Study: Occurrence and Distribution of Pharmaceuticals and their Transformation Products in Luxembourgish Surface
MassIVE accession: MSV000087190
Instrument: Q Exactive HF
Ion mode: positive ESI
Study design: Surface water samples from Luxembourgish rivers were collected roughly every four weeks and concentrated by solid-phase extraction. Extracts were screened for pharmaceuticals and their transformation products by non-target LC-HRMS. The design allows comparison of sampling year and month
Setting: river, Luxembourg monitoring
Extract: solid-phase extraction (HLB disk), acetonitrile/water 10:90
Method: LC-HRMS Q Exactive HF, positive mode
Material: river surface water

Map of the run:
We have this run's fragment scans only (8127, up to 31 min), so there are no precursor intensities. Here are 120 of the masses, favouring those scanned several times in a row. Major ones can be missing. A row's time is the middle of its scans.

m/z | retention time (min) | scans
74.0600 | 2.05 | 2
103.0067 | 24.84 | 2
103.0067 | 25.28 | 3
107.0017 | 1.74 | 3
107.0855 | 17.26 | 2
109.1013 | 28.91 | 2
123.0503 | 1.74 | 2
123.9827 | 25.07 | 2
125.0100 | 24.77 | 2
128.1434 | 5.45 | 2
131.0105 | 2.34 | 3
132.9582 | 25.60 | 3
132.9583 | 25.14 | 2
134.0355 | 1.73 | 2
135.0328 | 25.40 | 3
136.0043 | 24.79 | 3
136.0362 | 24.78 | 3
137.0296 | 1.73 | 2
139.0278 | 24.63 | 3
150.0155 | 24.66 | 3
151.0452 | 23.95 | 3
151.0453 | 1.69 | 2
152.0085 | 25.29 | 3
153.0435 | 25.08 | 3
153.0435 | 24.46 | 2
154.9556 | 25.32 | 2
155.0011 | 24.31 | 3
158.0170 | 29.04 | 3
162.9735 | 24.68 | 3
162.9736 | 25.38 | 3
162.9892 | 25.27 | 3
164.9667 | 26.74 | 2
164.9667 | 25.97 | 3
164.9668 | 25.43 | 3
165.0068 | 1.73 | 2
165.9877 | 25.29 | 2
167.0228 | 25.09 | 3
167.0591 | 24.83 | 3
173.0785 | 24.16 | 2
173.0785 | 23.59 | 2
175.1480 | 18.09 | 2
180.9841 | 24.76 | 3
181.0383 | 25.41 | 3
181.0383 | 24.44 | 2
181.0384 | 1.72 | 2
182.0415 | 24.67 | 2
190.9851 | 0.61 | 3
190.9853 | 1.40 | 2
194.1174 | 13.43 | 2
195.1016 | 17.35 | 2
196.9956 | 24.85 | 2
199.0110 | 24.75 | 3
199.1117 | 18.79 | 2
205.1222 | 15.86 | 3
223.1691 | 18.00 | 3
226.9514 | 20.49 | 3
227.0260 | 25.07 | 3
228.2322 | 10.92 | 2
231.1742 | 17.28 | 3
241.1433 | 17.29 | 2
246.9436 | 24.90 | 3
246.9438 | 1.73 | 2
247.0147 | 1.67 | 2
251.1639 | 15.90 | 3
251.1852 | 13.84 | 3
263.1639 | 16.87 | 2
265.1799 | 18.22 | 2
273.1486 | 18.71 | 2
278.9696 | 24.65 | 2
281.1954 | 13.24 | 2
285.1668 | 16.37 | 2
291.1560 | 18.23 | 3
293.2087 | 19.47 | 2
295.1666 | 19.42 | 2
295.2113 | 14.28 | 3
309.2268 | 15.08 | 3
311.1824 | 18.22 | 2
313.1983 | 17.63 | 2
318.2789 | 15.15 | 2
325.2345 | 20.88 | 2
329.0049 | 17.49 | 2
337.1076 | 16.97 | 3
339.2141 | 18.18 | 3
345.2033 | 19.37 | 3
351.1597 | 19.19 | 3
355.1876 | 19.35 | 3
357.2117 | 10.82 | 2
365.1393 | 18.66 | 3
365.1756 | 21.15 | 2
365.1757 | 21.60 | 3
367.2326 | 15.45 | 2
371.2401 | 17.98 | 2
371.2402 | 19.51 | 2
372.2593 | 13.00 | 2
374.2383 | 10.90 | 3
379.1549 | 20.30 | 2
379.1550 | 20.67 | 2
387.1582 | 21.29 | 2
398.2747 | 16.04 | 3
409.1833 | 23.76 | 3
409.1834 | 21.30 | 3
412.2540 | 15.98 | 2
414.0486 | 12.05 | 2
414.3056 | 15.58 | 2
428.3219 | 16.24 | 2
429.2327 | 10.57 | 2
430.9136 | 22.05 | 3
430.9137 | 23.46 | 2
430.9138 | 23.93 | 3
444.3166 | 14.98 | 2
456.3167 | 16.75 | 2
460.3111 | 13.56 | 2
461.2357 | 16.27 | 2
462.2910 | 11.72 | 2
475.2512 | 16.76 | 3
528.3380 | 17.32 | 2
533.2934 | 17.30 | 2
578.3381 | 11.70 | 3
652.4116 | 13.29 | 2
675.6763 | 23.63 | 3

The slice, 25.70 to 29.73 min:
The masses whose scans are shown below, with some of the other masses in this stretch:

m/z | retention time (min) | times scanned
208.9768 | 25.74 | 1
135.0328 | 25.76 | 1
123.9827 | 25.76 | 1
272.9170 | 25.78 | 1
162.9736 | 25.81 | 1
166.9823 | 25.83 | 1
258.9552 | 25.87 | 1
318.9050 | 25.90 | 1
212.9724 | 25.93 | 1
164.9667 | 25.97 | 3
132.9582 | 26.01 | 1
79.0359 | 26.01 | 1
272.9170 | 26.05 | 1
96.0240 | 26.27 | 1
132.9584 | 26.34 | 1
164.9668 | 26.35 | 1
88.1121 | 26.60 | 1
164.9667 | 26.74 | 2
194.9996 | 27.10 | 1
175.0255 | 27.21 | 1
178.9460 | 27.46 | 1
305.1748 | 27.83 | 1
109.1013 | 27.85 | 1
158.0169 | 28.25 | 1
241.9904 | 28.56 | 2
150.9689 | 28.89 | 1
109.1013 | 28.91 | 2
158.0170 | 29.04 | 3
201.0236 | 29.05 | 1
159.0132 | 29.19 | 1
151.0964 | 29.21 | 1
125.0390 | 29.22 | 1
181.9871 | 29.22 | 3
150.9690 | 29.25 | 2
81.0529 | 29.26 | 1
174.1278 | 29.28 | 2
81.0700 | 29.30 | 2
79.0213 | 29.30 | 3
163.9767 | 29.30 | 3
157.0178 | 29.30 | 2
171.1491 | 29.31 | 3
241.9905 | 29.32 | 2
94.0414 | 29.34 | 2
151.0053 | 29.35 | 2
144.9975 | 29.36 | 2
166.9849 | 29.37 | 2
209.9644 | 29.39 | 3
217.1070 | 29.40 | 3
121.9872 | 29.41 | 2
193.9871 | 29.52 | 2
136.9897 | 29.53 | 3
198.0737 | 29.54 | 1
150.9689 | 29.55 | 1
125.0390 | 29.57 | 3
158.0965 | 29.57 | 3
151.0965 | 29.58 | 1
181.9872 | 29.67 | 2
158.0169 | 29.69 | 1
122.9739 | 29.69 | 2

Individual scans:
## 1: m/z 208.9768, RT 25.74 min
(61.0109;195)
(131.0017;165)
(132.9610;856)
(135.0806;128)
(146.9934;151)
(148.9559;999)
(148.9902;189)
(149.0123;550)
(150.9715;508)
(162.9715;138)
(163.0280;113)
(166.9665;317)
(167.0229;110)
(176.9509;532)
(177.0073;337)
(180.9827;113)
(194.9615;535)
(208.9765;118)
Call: Losses from the precursor: CH4O to 176.9509, C2H2O to 166.9665, CH2O2 to 162.9715, C2H4O2 to 148.9559.

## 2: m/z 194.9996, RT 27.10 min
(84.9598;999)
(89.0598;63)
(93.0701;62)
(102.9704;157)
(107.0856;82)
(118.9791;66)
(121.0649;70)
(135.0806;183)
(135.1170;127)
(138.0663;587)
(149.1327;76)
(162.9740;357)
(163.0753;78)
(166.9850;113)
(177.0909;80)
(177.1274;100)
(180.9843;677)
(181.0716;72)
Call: Reads as inorganic or metal-containing ion.

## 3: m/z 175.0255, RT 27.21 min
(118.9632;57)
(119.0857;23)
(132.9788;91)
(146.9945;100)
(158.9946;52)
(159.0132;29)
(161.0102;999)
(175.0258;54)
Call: Likely calcium adduct ion: CaC3H12O4Na+.

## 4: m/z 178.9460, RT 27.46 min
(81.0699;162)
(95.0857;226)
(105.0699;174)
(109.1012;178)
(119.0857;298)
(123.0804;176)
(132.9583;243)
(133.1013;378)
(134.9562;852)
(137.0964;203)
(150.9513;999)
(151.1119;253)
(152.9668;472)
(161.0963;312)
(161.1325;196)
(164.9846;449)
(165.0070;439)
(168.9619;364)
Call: Losses from the precursor: CO to 150.9513, CO2 to 134.9562.

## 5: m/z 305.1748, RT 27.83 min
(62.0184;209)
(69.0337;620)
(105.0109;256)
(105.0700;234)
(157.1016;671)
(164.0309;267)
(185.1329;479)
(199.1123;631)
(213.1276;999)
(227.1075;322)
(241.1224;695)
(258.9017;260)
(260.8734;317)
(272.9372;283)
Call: The ion is C18H25O4+. This scan alone may not settle the call.
Assigned peaks: 241.1224 C16H17O2+ | 227.1075 C15H15O2+ | 213.1276 C15H17O+ (loss of C3H8O3) | 199.1123 C14H15O+ (loss of C4H10O3) | 185.1329 C14H17+ (loss of C4H8O4) | 157.1016 C12H13+ (loss of C6H12O4) | 105.0700 C8H9+ | 69.0337 C4H5O+

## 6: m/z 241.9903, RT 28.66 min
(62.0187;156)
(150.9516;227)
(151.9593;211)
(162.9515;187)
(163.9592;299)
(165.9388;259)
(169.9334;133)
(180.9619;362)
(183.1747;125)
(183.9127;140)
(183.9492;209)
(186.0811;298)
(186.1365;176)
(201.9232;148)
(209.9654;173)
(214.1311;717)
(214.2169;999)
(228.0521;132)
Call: Reads as inorganic or metal-containing ion.

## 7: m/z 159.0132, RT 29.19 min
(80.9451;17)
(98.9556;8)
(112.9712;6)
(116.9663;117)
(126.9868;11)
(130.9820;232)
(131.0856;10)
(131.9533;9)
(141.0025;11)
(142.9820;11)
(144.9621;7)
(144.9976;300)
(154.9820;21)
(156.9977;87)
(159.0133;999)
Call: Losses from the precursor: C2H4 to 130.9820, C3H6 to 116.9663.

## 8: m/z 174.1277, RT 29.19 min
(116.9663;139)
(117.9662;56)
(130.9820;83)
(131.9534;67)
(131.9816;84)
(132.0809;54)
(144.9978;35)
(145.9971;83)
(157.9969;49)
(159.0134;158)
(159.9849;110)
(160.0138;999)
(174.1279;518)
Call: Tentative composition C12H16N+. This ion alone may not settle the call. Some main peaks are unassigned, so the spectrum may be mixed.

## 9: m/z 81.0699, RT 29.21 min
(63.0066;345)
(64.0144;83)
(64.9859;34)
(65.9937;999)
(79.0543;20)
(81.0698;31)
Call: The ion is C6H9+. May be an in-source fragment.

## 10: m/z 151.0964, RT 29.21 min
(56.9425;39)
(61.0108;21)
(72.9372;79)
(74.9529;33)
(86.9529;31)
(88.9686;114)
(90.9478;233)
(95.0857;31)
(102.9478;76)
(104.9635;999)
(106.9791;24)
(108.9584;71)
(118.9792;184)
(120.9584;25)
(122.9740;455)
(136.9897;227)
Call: Ion C6H15O4+, likely [M+H]+ of C6H14O4; structure open. Some main peaks are unassigned, so the spectrum may be mixed.

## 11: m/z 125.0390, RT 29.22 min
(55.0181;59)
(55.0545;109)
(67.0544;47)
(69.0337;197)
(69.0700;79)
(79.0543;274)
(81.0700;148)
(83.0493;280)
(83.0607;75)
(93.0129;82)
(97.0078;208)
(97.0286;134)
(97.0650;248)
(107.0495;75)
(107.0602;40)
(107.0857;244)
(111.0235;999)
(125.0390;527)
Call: Losses from the precursor: C2H4 to 97.0078.

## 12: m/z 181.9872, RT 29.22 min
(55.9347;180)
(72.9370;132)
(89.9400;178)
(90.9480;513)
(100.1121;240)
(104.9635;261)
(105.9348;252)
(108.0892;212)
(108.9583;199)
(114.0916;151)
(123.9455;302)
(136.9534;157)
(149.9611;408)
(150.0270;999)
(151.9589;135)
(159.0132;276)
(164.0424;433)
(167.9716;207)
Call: Reads as inorganic or metal-containing ion.

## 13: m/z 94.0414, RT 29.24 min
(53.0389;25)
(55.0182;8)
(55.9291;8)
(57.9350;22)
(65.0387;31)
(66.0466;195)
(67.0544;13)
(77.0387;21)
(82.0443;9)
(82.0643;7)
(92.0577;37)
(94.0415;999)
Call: Losses from the precursor: CO to 66.0466. Small ions: 77.0387 C6H5+, 65.0387 C5H5+, 53.0389 C4H5+.

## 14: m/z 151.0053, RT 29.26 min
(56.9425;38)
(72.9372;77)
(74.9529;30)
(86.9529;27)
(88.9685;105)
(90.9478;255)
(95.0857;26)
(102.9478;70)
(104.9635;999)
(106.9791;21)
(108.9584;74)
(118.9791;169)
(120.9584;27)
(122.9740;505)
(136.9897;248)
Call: Reads as inorganic or metal-containing ion.

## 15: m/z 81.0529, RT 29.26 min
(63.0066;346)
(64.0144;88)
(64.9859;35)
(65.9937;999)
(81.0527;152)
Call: Tentative composition C5H6N+. What was isolated is the M+1 isotope of that ion.

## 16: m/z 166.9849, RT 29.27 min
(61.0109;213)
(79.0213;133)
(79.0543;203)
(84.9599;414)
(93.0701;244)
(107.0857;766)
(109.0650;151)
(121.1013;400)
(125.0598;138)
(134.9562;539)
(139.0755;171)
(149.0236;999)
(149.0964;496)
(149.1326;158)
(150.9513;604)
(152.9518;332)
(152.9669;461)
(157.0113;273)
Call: No confident match or formula.

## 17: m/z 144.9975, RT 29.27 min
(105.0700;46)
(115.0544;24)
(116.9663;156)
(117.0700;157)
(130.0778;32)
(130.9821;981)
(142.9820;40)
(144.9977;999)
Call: Reads as inorganic or metal-containing ion.

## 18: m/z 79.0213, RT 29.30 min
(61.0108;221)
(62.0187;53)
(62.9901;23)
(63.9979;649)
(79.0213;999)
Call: Best structure, with high confidence: Dimethyl sulfoxide, C[S+](C)[O-] (C2H6OS, [M+H]+).
Assigned peaks: 79.0213 C2H7OS+ precursor | 61.0108 C2H5S+ (loss of H2O)
Possible structures for C2H6OS [M+H]+ (probability): Dimethyl sulfoxide, C[S+](C)[O-], p=90% | other, p=10%

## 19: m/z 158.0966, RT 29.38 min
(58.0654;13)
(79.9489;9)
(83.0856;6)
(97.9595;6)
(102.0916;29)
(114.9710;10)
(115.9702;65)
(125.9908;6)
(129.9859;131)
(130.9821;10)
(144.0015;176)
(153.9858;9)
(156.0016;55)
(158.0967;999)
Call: Unknown.

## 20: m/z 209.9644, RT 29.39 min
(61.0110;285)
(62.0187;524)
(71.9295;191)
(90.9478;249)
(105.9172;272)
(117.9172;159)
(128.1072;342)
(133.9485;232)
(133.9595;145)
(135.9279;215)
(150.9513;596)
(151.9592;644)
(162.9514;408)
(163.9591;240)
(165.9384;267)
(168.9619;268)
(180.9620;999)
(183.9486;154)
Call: Reads as inorganic or metal-containing ion.

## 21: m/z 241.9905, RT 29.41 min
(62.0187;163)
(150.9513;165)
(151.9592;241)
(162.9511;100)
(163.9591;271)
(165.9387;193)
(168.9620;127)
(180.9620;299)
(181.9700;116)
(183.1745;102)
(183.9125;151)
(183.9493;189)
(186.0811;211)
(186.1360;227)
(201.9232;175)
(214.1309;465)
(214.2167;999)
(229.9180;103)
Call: Reads as inorganic or metal-containing ion.

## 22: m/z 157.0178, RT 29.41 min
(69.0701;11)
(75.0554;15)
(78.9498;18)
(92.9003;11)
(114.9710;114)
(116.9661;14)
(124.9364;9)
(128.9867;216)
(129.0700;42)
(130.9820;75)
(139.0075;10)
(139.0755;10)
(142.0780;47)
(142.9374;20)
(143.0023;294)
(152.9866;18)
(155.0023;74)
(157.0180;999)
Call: Losses from the precursor: C2H4 to 128.9867, C3H6 to 114.9710.

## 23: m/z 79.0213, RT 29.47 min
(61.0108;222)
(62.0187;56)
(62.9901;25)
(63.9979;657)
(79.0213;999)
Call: Best structure, with high confidence: Dimethyl sulfoxide, C[S+](C)[O-] (C2H6OS, [M+H]+).
Assigned peaks: 79.0213 C2H7OS+ precursor | 61.0108 C2H5S+ (loss of H2O)
Possible structures for C2H6OS [M+H]+ (probability): Dimethyl sulfoxide, C[S+](C)[O-], p=90% | other, p=10%

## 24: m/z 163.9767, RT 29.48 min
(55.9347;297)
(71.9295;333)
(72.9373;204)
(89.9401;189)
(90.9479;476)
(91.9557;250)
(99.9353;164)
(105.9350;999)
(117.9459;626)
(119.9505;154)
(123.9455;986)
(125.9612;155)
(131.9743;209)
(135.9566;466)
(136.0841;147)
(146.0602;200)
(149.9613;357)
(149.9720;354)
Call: Reads as inorganic or metal-containing ion.

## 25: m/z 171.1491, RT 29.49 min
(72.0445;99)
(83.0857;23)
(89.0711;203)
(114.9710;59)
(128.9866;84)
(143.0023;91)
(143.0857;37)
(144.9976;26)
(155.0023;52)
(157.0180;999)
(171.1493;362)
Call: Tentative composition C9H19N2O+. Some main peaks are unassigned, so the spectrum may be mixed.

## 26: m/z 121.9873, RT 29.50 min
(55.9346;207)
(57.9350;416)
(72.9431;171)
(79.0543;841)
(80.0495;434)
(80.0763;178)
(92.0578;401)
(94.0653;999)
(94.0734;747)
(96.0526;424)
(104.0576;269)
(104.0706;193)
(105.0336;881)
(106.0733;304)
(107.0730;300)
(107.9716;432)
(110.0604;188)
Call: No confident match or formula.

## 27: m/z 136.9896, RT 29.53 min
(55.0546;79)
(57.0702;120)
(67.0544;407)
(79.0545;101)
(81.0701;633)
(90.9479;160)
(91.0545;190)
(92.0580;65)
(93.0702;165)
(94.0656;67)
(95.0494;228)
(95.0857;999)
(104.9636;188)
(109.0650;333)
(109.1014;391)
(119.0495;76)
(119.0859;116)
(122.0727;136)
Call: Losses from the precursor: CH4O to 104.9636, C2H6O to 90.9479.

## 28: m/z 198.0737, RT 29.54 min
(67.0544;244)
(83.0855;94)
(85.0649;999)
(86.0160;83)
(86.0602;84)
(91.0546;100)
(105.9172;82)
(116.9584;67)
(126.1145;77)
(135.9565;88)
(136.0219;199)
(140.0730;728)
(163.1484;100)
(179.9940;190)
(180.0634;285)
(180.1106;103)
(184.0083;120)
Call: Tentative composition C7H13NNaO4+.
Assigned peaks: 180.0634 C7H11NNaO3+ (loss of H2O) | 91.0546 C7H7+ | 86.0602 C4H8NO+ (loss of C3H5NaO3) | 85.0649 C5H9O+ (loss of C2H4NNaO3) | 83.0855 C6H11+ (loss of CH2NNaO4) | 67.0544 C5H7+ (loss of C2H6NNaO4)

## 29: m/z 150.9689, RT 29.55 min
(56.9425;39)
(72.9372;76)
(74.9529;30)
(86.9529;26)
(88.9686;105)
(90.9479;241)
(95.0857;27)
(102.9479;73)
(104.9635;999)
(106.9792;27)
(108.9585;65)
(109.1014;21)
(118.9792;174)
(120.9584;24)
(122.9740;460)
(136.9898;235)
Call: Reads as inorganic or metal-containing ion.

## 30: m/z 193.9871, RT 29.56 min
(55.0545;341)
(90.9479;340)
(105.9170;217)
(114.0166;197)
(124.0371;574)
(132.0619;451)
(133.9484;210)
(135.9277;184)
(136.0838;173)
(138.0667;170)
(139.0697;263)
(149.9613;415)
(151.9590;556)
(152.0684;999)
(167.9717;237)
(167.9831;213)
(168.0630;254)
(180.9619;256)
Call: Unassigned.

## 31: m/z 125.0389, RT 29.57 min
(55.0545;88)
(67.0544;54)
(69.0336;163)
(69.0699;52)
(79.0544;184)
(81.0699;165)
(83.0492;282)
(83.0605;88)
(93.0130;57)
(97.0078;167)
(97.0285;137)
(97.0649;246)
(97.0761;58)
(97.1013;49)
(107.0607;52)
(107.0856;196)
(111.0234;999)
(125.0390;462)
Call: Losses from the precursor: C2H4 to 97.0078.

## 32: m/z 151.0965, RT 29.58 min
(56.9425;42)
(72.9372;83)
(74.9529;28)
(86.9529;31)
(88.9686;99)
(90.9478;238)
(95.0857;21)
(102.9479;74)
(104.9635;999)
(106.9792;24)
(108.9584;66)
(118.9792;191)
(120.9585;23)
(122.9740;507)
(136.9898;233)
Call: Ion C6H15O4+, likely [M+H]+ of C6H14O4; structure open. Some main peaks are unassigned, so the spectrum may be mixed.

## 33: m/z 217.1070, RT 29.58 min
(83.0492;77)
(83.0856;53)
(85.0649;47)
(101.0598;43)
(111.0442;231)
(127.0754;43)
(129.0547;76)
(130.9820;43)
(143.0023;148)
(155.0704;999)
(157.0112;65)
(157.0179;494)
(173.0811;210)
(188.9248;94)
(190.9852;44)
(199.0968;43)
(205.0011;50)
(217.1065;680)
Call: Ion C10H17O5+, likely [M+H]+ of C10H16O5; structure open. This scan alone may not settle the call.
Assigned peaks: 217.1065 C10H17O5+ precursor | 199.0968 C10H15O4+ (loss of H2O) | 173.0811 C8H13O4+ (loss of C2H4O) | 155.0704 C8H11O3+ (loss of C2H6O2) | 129.0547 C6H9O3+ (loss of C4H8O2) | 127.0754 C7H11O2+ (loss of C3H6O3) | 111.0442 C6H7O2+ (loss of C4H10O3) | 101.0598 C5H9O2+ (loss of C5H8O3) | 85.0649 C5H9O+ (loss of C5H8O4) | 83.0856 C6H11+ (loss of C4H6O5) | 83.0492 C5H7O+ (loss of C5H10O4)
Possible structures (probability): Lactone G (AA-DEG), O=C1CCCCC(=O)OCCOCCO1 as [M+H]+, p=17% | bis(2-hydroxyethyl) hexanedioate, O=C(CCCCC(=O)OCCO)OCCO as [M+H-H2O]+, p=5% | other, p=78%

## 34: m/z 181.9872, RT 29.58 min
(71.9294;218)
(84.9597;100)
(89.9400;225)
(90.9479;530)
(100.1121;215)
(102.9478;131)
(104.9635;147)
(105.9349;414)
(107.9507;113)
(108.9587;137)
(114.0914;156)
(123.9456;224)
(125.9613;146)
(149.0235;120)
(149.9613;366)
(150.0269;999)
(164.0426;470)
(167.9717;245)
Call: Reads as inorganic or metal-containing ion.

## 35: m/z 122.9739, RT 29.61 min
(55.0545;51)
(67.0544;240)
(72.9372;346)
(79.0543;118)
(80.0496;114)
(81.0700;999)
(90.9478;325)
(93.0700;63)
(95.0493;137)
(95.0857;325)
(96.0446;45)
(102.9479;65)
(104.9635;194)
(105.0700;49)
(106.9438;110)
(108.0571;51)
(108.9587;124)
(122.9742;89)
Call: Losses from the precursor: H2O to 104.9635, CH4O to 90.9478.

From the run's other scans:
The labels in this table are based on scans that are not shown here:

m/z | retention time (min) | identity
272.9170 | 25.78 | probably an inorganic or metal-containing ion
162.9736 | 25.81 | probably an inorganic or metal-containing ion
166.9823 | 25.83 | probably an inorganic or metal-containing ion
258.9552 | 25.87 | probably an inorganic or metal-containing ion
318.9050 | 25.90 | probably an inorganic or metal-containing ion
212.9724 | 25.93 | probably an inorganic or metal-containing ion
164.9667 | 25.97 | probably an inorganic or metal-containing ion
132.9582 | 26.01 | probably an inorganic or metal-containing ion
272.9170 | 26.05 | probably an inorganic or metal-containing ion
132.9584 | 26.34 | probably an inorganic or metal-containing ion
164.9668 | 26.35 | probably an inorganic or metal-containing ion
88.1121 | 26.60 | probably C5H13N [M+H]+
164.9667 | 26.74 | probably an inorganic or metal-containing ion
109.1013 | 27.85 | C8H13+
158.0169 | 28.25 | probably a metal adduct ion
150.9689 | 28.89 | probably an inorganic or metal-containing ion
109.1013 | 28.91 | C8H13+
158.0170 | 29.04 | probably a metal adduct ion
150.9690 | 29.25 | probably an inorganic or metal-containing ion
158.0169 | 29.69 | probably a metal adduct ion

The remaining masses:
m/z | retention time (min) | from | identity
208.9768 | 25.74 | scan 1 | unknown
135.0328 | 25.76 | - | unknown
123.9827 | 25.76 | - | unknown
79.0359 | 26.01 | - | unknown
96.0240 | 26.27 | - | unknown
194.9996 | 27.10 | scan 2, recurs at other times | probably an inorganic or metal-containing ion (perhaps background, or a peak's tail)
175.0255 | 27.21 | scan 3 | probably a calcium adduct ion
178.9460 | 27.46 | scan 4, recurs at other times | unknown (perhaps background, or a peak's tail)
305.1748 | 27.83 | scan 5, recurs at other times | probably C18H25O4+ (perhaps background, or a peak's tail)
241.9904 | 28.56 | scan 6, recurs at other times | probably an inorganic or metal-containing ion (perhaps background, or a peak's tail)
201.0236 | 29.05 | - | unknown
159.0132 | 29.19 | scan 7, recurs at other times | unknown (perhaps background, or a peak's tail)
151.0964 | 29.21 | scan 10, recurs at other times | probably C6H14O4 [M+H]+ (the spectrum may be mixed) (perhaps background, or a peak's tail)
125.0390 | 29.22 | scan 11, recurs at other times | unknown (perhaps background, or a peak's tail)
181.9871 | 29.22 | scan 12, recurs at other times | probably an inorganic or metal-containing ion (perhaps background, or a peak's tail)
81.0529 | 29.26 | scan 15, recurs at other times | perhaps an isotope peak of C5H6N+ (perhaps background, or a peak's tail)
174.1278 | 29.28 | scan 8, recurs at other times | tentatively C12H16N+ (the spectrum may be mixed) (perhaps background, or a peak's tail)
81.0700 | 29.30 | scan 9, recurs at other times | probably C6H9+ (perhaps background, or a peak's tail)
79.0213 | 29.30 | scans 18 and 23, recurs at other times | Dimethyl sulfoxide, C2H6OS [M+H]+, usually a lab contaminant (perhaps background, or a peak's tail)
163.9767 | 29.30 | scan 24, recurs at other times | probably an inorganic or metal-containing ion (perhaps background, or a peak's tail)
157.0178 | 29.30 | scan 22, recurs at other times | unknown (perhaps background, or a peak's tail)
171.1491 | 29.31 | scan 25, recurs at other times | tentatively C9H19N2O+ (the spectrum may be mixed) (perhaps background, or a peak's tail)
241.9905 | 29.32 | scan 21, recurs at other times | probably an inorganic or metal-containing ion (perhaps background, or a peak's tail)
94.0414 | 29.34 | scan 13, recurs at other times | unknown (perhaps background, or a peak's tail)
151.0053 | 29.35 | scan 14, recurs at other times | probably an inorganic or metal-containing ion (perhaps background, or a peak's tail)
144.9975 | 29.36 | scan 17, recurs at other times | probably an inorganic or metal-containing ion (perhaps background, or a peak's tail)
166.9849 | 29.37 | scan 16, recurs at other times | unknown (perhaps background, or a peak's tail)
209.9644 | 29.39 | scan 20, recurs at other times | probably an inorganic or metal-containing ion (perhaps background, or a peak's tail)
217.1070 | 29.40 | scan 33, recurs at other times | probably C10H16O5 [M+H]+ (perhaps background, or a peak's tail)
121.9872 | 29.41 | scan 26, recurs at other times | unknown (perhaps background, or a peak's tail)
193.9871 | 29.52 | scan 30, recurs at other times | unknown (perhaps background, or a peak's tail)
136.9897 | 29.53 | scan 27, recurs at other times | unknown (perhaps background, or a peak's tail)
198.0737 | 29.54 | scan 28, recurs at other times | tentatively C7H13NNaO4+ (perhaps background, or a peak's tail)
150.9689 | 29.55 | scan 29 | probably an inorganic or metal-containing ion
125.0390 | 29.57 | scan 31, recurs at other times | unknown (perhaps background, or a peak's tail)
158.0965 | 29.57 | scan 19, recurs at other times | unknown (perhaps background, or a peak's tail)
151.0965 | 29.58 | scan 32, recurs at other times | probably C6H14O4 [M+H]+ (the spectrum may be mixed) (perhaps background, or a peak's tail)
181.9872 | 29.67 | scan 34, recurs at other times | probably an inorganic or metal-containing ion (perhaps background, or a peak's tail)
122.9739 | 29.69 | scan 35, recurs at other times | unknown (perhaps background, or a peak's tail)